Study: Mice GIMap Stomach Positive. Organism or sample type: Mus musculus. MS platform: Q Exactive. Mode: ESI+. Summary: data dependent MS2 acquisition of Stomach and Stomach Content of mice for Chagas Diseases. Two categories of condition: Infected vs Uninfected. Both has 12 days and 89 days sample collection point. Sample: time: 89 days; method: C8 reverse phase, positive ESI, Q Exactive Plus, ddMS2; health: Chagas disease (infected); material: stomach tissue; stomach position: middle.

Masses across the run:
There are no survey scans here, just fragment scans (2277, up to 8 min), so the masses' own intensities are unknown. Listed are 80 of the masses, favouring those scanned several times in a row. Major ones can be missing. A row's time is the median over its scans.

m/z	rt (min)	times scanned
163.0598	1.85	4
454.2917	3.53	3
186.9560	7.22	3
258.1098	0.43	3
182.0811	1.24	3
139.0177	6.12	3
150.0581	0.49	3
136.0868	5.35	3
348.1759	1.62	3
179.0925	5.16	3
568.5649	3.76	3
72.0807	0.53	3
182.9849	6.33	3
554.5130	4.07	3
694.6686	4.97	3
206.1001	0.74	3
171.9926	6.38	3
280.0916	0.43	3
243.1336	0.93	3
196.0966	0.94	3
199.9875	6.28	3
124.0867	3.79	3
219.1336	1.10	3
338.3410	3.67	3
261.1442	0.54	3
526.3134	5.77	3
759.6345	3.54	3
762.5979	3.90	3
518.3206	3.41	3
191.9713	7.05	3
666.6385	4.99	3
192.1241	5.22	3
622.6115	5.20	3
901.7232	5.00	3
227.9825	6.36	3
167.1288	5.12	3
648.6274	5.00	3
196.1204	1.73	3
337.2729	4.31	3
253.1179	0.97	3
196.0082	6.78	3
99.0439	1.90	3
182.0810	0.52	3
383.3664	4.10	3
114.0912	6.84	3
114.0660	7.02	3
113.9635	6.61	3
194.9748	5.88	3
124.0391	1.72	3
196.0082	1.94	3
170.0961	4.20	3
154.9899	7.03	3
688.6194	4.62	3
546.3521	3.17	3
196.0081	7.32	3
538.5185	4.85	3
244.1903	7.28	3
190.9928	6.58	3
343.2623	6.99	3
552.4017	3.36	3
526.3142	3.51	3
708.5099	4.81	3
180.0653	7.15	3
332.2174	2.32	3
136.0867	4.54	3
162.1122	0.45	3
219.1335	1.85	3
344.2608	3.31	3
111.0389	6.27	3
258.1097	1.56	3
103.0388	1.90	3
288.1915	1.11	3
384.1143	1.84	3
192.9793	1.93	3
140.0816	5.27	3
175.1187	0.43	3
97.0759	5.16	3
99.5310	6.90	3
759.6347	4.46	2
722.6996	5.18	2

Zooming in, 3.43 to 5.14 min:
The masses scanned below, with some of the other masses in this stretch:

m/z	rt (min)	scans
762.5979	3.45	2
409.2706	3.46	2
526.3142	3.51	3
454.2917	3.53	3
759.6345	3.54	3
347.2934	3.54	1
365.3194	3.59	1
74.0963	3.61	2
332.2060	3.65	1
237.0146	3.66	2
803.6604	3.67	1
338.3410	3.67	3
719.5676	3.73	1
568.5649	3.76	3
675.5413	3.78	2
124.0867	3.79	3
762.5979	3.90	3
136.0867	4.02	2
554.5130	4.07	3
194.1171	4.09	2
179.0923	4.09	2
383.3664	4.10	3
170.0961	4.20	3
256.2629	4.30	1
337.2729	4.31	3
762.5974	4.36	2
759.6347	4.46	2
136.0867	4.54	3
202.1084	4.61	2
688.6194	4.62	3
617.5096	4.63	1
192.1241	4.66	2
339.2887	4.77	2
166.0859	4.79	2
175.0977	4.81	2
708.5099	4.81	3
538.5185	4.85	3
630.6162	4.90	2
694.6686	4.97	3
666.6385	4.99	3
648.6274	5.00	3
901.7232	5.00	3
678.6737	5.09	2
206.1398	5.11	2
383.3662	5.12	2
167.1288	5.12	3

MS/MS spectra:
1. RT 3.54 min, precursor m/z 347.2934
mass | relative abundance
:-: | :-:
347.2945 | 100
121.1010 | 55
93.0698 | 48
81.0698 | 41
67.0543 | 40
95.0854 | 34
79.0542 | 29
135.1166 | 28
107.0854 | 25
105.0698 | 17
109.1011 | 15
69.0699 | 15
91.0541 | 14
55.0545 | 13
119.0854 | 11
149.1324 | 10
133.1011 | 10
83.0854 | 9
Probably FA 23:4, C23H38O2, as [M+H]+. Estimated probability 0.71.
Peaks:
  347.2945 = C23H39O2+ (precursor)
  149.1324 = C11H17+ loss of C12H22O2
  135.1166 = C10H15+
  133.1011 = C10H13+
  121.1010 = C9H13+
  119.0854 = C9H11+
  109.1011 = C8H13+
  107.0854 = C8H11+
  105.0698 = C8H9+
  95.0854 = C7H11+
  93.0698 = C7H9+
  91.0541 = C7H7+
  83.0854 = C6H11+
  81.0698 = C6H9+
  79.0542 = C6H7+
  69.0699 = C5H9+
  67.0543 = C5H7+
  55.0545 = C4H7+

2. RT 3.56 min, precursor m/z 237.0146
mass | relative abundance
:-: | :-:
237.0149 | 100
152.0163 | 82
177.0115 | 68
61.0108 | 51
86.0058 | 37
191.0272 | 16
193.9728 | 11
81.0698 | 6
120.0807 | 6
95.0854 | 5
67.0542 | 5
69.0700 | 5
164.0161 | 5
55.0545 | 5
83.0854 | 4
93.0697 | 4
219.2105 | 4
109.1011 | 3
Tentatively 2-(4,5-dihydro-1,3-thiazol-2-yl)-1,3-benzothiazol-6-ol, Oc1ccc2nc(C3=NCCS3)sc2c1 (C10H8N2OS2, [M+H]+). Estimated probability 0.52.
Peaks:
  237.0149 = C10H9N2OS2+ (precursor)
  191.0272 = C9H7N2OS+ loss of CH2S
  177.0115 = C8H5N2OS+ loss of C2H4S
  164.0161 = C8H6NOS+ loss of C2H3NS
  152.0163 = C7H6NOS+ loss of C3H3NS
  86.0058 = C3H4NS+ loss of C7H5NOS
  61.0108 = C2H5S+ loss of C8H4N2OS
Possible structures for C10H8N2OS2 [M+H]+ (probability):
  2-(4,5-dihydro-1,3-thiazol-2-yl)-1,3-benzothiazol-6-ol, Oc1ccc2nc(C3=NCCS3)sc2c1 52%
  2-(4,5-dihydro-1,3-thiazol-2-yl)-1,2-benzothiazol-3-one, O=c1c2ccccc2sn1C1=NCCS1 4%
  2-(4,5-dihydro-1,3-thiazol-2-yl)-1,3-benzothiazol-4-ol, Oc1cccc2sc(C3=NCCS3)nc12 4%
  none of these 40%

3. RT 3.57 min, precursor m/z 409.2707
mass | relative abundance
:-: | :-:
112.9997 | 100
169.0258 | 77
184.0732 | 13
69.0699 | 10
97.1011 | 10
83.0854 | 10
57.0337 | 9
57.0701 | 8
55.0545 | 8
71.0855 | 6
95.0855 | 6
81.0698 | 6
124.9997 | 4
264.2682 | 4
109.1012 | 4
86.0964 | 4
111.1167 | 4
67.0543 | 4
Ion C20H42O6P+, likely [M+H]+ of C20H41O6P; structure open. Estimated probability 0.89.
Peaks:
  169.0258 = C4H10O5P+
  112.9997 = CH6O4P+
  97.1011 = C7H13+
  95.0855 = C7H11+
  83.0854 = C6H11+
  81.0698 = C6H9+
  71.0855 = C5H11+
  69.0699 = C5H9+
  57.0701 = C4H9+
  57.0337 = C3H5O+
  55.0545 = C4H7+
Possible structures for C20H41O6P [M+H]+ (probability):
  CCCCCCCCCCCCCCCC1OCC(COP(=O)(O)OC)O1 (in silico) 19%
  none of these 81%

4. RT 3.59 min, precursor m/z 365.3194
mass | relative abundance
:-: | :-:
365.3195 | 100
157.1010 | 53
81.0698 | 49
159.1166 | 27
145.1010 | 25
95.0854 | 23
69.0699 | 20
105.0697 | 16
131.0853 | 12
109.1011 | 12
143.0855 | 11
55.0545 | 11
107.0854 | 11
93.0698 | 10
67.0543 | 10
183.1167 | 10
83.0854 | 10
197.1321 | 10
Ion formula probably C27H41+. Estimated probability 0.84.
Peaks:
  365.3195 = C27H41+ (precursor)
  197.1321 = C15H17+ loss of C12H24
  183.1167 = C14H15+ loss of C13H26
  159.1166 = C12H15+
  157.1010 = C12H13+
  145.1010 = C11H13+
  143.0855 = C11H11+
  131.0853 = C10H11+
  109.1011 = C8H13+
  107.0854 = C8H11+
  105.0697 = C8H9+
  95.0854 = C7H11+
  93.0698 = C7H9+
  83.0854 = C6H11+
  81.0698 = C6H9+
  69.0699 = C5H9+
  67.0543 = C5H7+
  55.0545 = C4H7+

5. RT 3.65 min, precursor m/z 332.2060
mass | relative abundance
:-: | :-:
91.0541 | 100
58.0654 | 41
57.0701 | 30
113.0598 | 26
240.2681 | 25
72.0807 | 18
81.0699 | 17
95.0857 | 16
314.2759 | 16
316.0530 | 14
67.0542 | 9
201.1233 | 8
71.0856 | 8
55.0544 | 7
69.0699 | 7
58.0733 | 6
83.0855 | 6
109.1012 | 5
Ion formula probably C16H30NO6+. A better scan would help confirm this. Estimated probability 0.75.
Peaks:
  113.0598 = C6H9O2+
  109.1012 = C8H13+
  95.0857 = C7H11+
  91.0541 = C7H7+
  83.0855 = C6H11+
  81.0699 = C6H9+
  72.0807 = C4H10N+
  71.0856 = C5H11+
  69.0699 = C5H9+
  67.0542 = C5H7+
  58.0654 = C3H8N+
  57.0701 = C4H9+
  55.0544 = C4H7+

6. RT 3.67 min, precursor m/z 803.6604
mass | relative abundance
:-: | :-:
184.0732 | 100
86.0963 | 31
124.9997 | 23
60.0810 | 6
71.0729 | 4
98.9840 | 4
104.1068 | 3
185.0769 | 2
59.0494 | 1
Low-mass fragments fit 86.0963 C5H12N+, 60.0810 C3H10N+. Formula: undetermined. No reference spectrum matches.

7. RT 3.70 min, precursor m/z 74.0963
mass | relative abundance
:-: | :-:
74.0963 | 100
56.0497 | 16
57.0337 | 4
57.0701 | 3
Ion formula probably C4H12N+.

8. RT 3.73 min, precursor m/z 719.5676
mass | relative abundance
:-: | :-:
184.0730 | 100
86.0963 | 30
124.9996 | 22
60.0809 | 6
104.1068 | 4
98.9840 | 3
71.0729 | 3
Ion C39H80N2O7P+, likely [M+H]+ of C39H79N2O7P; structure open. Estimated probability 0.87.
Peaks:
  184.0730 = C5H15NO4P+
  124.9996 = C2H6O4P+
  86.0963 = C5H12N+
  60.0809 = C3H10N+

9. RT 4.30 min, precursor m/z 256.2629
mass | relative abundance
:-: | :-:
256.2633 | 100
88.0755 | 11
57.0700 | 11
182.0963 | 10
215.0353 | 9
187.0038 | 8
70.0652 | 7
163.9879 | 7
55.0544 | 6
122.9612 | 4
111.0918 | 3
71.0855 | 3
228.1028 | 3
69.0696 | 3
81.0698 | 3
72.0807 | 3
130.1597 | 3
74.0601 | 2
Ion C16H34NO+, likely [M+H]+ of C16H33NO; structure open. Estimated probability 0.75.
Peaks:
  256.2633 = C16H34NO+ (precursor)
  130.1597 = C8H20N+ loss of C8H14O
  88.0755 = C4H10NO+ loss of C12H24
  81.0698 = C6H9+
  74.0601 = C3H8NO+ loss of C13H26
  72.0807 = C4H10N+ loss of C12H24O
  71.0855 = C5H11+ loss of C11H23NO
  70.0652 = C4H8N+ loss of C12H26O
  69.0696 = C5H9+ loss of C11H25NO
  57.0700 = C4H9+ loss of C12H25NO
  55.0544 = C4H7+
Possible structures (probability):
  Palmitamide, CCCCCCCCCCCCCCCC(N)=O as [M+H]+ 6%
  Lauryldiethanolamine, CCCCCCCCCCCCN(CCO)CCO as [M+H-H2O]+ 4%
  none of these 90%

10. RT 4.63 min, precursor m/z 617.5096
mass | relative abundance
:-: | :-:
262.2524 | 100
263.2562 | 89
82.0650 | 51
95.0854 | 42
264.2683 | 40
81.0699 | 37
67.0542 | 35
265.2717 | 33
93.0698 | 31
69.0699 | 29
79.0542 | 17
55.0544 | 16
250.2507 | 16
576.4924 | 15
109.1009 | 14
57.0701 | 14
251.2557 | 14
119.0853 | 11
Low-mass fragments fit 119.0853 C9H11+, 109.1009 C8H13+, 95.0854 C7H11+, 93.0698 C7H9+, 82.0650 C5H8N+, 81.0699 C6H9+, 79.0542 C6H7+, 69.0699 C5H9+, 67.0542 C5H7+, 57.0701 C4H9+, 55.0544 C4H7+. Formula: undetermined. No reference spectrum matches.

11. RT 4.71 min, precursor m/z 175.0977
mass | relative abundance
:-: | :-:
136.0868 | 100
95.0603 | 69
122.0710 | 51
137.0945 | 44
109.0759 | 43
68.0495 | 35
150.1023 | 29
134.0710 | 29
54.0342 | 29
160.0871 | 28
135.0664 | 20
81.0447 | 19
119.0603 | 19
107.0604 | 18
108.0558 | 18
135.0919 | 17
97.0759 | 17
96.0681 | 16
The ion is C9H11N4+. A better scan would help confirm this. Estimated probability 0.95.
Peaks:
  136.0868 = C7H10N3+ loss of C2HN
  135.0919 = C8H11N2+ loss of CN2
  135.0664 = C6H7N4+ loss of C3H4
  134.0710 = C7H8N3+ loss of C2H3N
  122.0710 = C6H8N3+ loss of C3H3N
  119.0603 = C7H7N2+ loss of C2H4N2
  109.0759 = C6H9N2+ loss of C3H2N2
  108.0558 = C5H6N3+ loss of C4H5N
  107.0604 = C6H7N2+ loss of C3H4N2
  97.0759 = C5H9N2+ loss of C4H2N2
  95.0603 = C5H7N2+ loss of C4H4N2
  81.0447 = C4H5N2+ loss of C5H6N2
  68.0495 = C4H6N+ loss of C5H5N3
  54.0342 = C3H4N+ loss of C6H7N3

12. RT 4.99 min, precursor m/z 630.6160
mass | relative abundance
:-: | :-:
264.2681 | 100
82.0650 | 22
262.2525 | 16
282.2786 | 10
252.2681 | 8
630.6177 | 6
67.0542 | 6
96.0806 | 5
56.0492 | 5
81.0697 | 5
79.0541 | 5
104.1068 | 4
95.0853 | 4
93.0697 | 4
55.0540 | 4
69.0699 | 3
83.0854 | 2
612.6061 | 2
Fragments are those of a ceramide. Mass fits Cer 18:1;O2/24:1, C42H81NO3, as [M+H-H2O]+. Double-bond positions are not determined.
Peaks:
  630.6177 = C42H80NO2+ (precursor)
  282.2786 = C18H36NO+
  264.2681 = C18H34N+
  262.2525 = C18H32N+
  252.2681 = C17H34N+
  96.0806 = C6H10N+
  95.0853 = C7H11+
  82.0650 = C5H8N+
  81.0697 = C6H9+
  79.0541 = C6H7+
  67.0542 = C5H7+
  56.0492 = C3H6N+

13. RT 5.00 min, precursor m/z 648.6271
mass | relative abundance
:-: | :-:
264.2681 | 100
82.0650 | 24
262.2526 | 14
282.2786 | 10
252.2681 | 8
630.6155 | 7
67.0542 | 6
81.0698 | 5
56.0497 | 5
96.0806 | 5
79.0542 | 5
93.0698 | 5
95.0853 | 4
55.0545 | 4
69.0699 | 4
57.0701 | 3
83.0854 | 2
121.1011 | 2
[M+H]+ of Cer 18:1;O2/24:1, C42H81NO3 (rule-based lipid annotation).
Peaks:
  630.6155 = C42H80NO2+ loss of H2O
  282.2786 = C18H36NO+
  264.2681 = C18H34N+
  262.2526 = C18H32N+
  252.2681 = C17H34N+
  96.0806 = C6H10N+
  95.0853 = C7H11+
  93.0698 = C7H9+
  82.0650 = C5H8N+
  81.0698 = C6H9+
  79.0542 = C6H7+
  67.0542 = C5H7+
  56.0497 = C3H6N+
  55.0545 = C4H7+

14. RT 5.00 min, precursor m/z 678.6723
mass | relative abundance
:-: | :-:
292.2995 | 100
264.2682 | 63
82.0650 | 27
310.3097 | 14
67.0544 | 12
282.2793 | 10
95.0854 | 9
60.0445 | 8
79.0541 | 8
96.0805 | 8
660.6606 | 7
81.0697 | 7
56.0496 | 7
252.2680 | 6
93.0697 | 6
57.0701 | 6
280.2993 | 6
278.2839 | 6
Lipid: Cer 44:1;O2 (C44H87NO3, [M+H]+).
Peaks:
  310.3097 = C20H40NO+
  292.2995 = C20H38N+
  282.2793 = C18H36NO+
  280.2993 = C19H38N+
  278.2839 = C19H36N+
  264.2682 = C18H34N+
  252.2680 = C17H34N+
  96.0805 = C6H10N+
  95.0854 = C7H11+
  93.0697 = C7H9+
  82.0650 = C5H8N+
  81.0697 = C6H9+
  79.0541 = C6H7+
  67.0544 = C5H7+
  60.0445 = C2H6NO+
  57.0701 = C4H9+
  56.0496 = C3H6N+

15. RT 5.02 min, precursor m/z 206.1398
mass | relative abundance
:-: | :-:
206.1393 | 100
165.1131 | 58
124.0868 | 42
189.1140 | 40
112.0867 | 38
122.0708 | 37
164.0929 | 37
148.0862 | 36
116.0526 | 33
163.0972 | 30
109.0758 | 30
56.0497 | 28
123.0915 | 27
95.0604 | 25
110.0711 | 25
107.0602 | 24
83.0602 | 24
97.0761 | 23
Ion formula probably C10H16N5+. Estimated probability 0.79.
Peaks:
  206.1393 = C10H16N5+ (precursor)
  189.1140 = C10H13N4+ loss of NH3
  165.1131 = C8H13N4+ loss of C2H3N
  164.0929 = C7H10N5+ loss of C3H6
  163.0972 = C8H11N4+ loss of C2H5N
  148.0862 = C8H10N3+ loss of C2H6N2
  124.0868 = C6H10N3+ loss of C4H6N2
  123.0915 = C7H11N2+ loss of C3H5N3
  122.0708 = C6H8N3+ loss of C4H8N2
  112.0867 = C5H10N3+ loss of C5H6N2
  110.0711 = C5H8N3+ loss of C5H8N2
  109.0758 = C6H9N2+ loss of C4H7N3
  107.0602 = C6H7N2+ loss of C4H9N3
  97.0761 = C5H9N2+ loss of C5H7N3
  95.0604 = C5H7N2+ loss of C5H9N3
  83.0602 = C4H7N2+ loss of C6H9N3
  56.0497 = C3H6N+ loss of C7H10N4

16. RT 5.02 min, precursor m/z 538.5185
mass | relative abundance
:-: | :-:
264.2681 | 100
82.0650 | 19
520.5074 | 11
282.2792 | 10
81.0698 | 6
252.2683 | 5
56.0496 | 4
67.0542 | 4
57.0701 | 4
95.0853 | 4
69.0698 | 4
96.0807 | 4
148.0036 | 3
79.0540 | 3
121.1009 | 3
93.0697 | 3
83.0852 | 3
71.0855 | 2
Fragments are those of a ceramide. Mass fits Cer 18:1;O2/16:0, C34H67NO3, as [M+H]+. Double-bond positions are not determined.
Peaks:
  520.5074 = C34H66NO2+ loss of H2O
  282.2792 = C18H36NO+
  264.2681 = C18H34N+
  252.2683 = C17H34N+
  95.0853 = C7H11+
  82.0650 = C5H8N+
  81.0698 = C6H9+
  69.0698 = C5H9+
  67.0542 = C5H7+
  57.0701 = C4H9+
  56.0496 = C3H6N+

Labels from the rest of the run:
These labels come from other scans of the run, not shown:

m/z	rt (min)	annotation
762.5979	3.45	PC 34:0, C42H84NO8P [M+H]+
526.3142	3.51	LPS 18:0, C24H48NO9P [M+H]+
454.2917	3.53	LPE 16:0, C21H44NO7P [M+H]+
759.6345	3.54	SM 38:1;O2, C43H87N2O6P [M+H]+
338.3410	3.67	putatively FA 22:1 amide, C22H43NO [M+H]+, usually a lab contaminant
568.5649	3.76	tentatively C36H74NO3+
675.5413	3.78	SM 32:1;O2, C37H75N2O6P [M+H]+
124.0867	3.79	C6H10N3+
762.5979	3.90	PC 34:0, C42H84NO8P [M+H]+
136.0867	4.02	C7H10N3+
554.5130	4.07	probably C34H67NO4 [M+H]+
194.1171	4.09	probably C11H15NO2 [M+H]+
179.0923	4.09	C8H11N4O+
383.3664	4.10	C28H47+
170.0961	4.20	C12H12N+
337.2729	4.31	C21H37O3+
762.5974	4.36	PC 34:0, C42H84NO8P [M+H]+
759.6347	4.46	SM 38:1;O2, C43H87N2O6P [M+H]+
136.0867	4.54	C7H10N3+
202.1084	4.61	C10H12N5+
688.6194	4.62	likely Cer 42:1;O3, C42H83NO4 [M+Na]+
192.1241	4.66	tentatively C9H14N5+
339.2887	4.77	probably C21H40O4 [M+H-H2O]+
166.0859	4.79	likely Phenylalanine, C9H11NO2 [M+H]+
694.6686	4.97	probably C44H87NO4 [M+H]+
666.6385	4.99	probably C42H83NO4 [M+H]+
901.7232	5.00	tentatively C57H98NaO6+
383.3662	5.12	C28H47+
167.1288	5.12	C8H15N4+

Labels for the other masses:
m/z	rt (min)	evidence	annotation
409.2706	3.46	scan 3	probably C20H41O6P [M+H]+
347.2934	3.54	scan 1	likely FA 23:4, C23H38O2 [M+H]+
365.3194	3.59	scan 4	tentatively C27H41+
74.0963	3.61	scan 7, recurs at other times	tentatively C4H12N+ (perhaps background, or a peak's tail)
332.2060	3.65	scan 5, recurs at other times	tentatively C16H30NO6+ (perhaps background, or a peak's tail)
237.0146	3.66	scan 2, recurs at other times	tentatively 2-(4,5-dihydro-1,3-thiazol-2-yl)-1,3-benzothiazol-6-ol, C10H8N2OS2 [M+H]+ (perhaps background, or a peak's tail)
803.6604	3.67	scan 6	unknown
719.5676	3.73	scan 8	probably C39H79N2O7P [M+H]+
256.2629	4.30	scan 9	probably C16H33NO [M+H]+
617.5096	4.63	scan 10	unknown
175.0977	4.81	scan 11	probably C9H11N4+
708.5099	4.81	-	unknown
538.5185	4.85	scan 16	Cer 18:1;O2/16:0, C34H67NO3 [M+H]+
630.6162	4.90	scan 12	Cer 18:1;O2/24:1, C42H81NO3 [M+H-H2O]+
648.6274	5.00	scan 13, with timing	Cer 18:1;O2/24:1, C42H81NO3 [M+H]+, though it may just be [M+H-H2O]+ of the molecule that gives 666.6385 (C42H83NO4)
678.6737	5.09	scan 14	Cer 44:1;O2, C44H87NO3 [M+H]+
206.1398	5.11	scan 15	tentatively C10H16N5+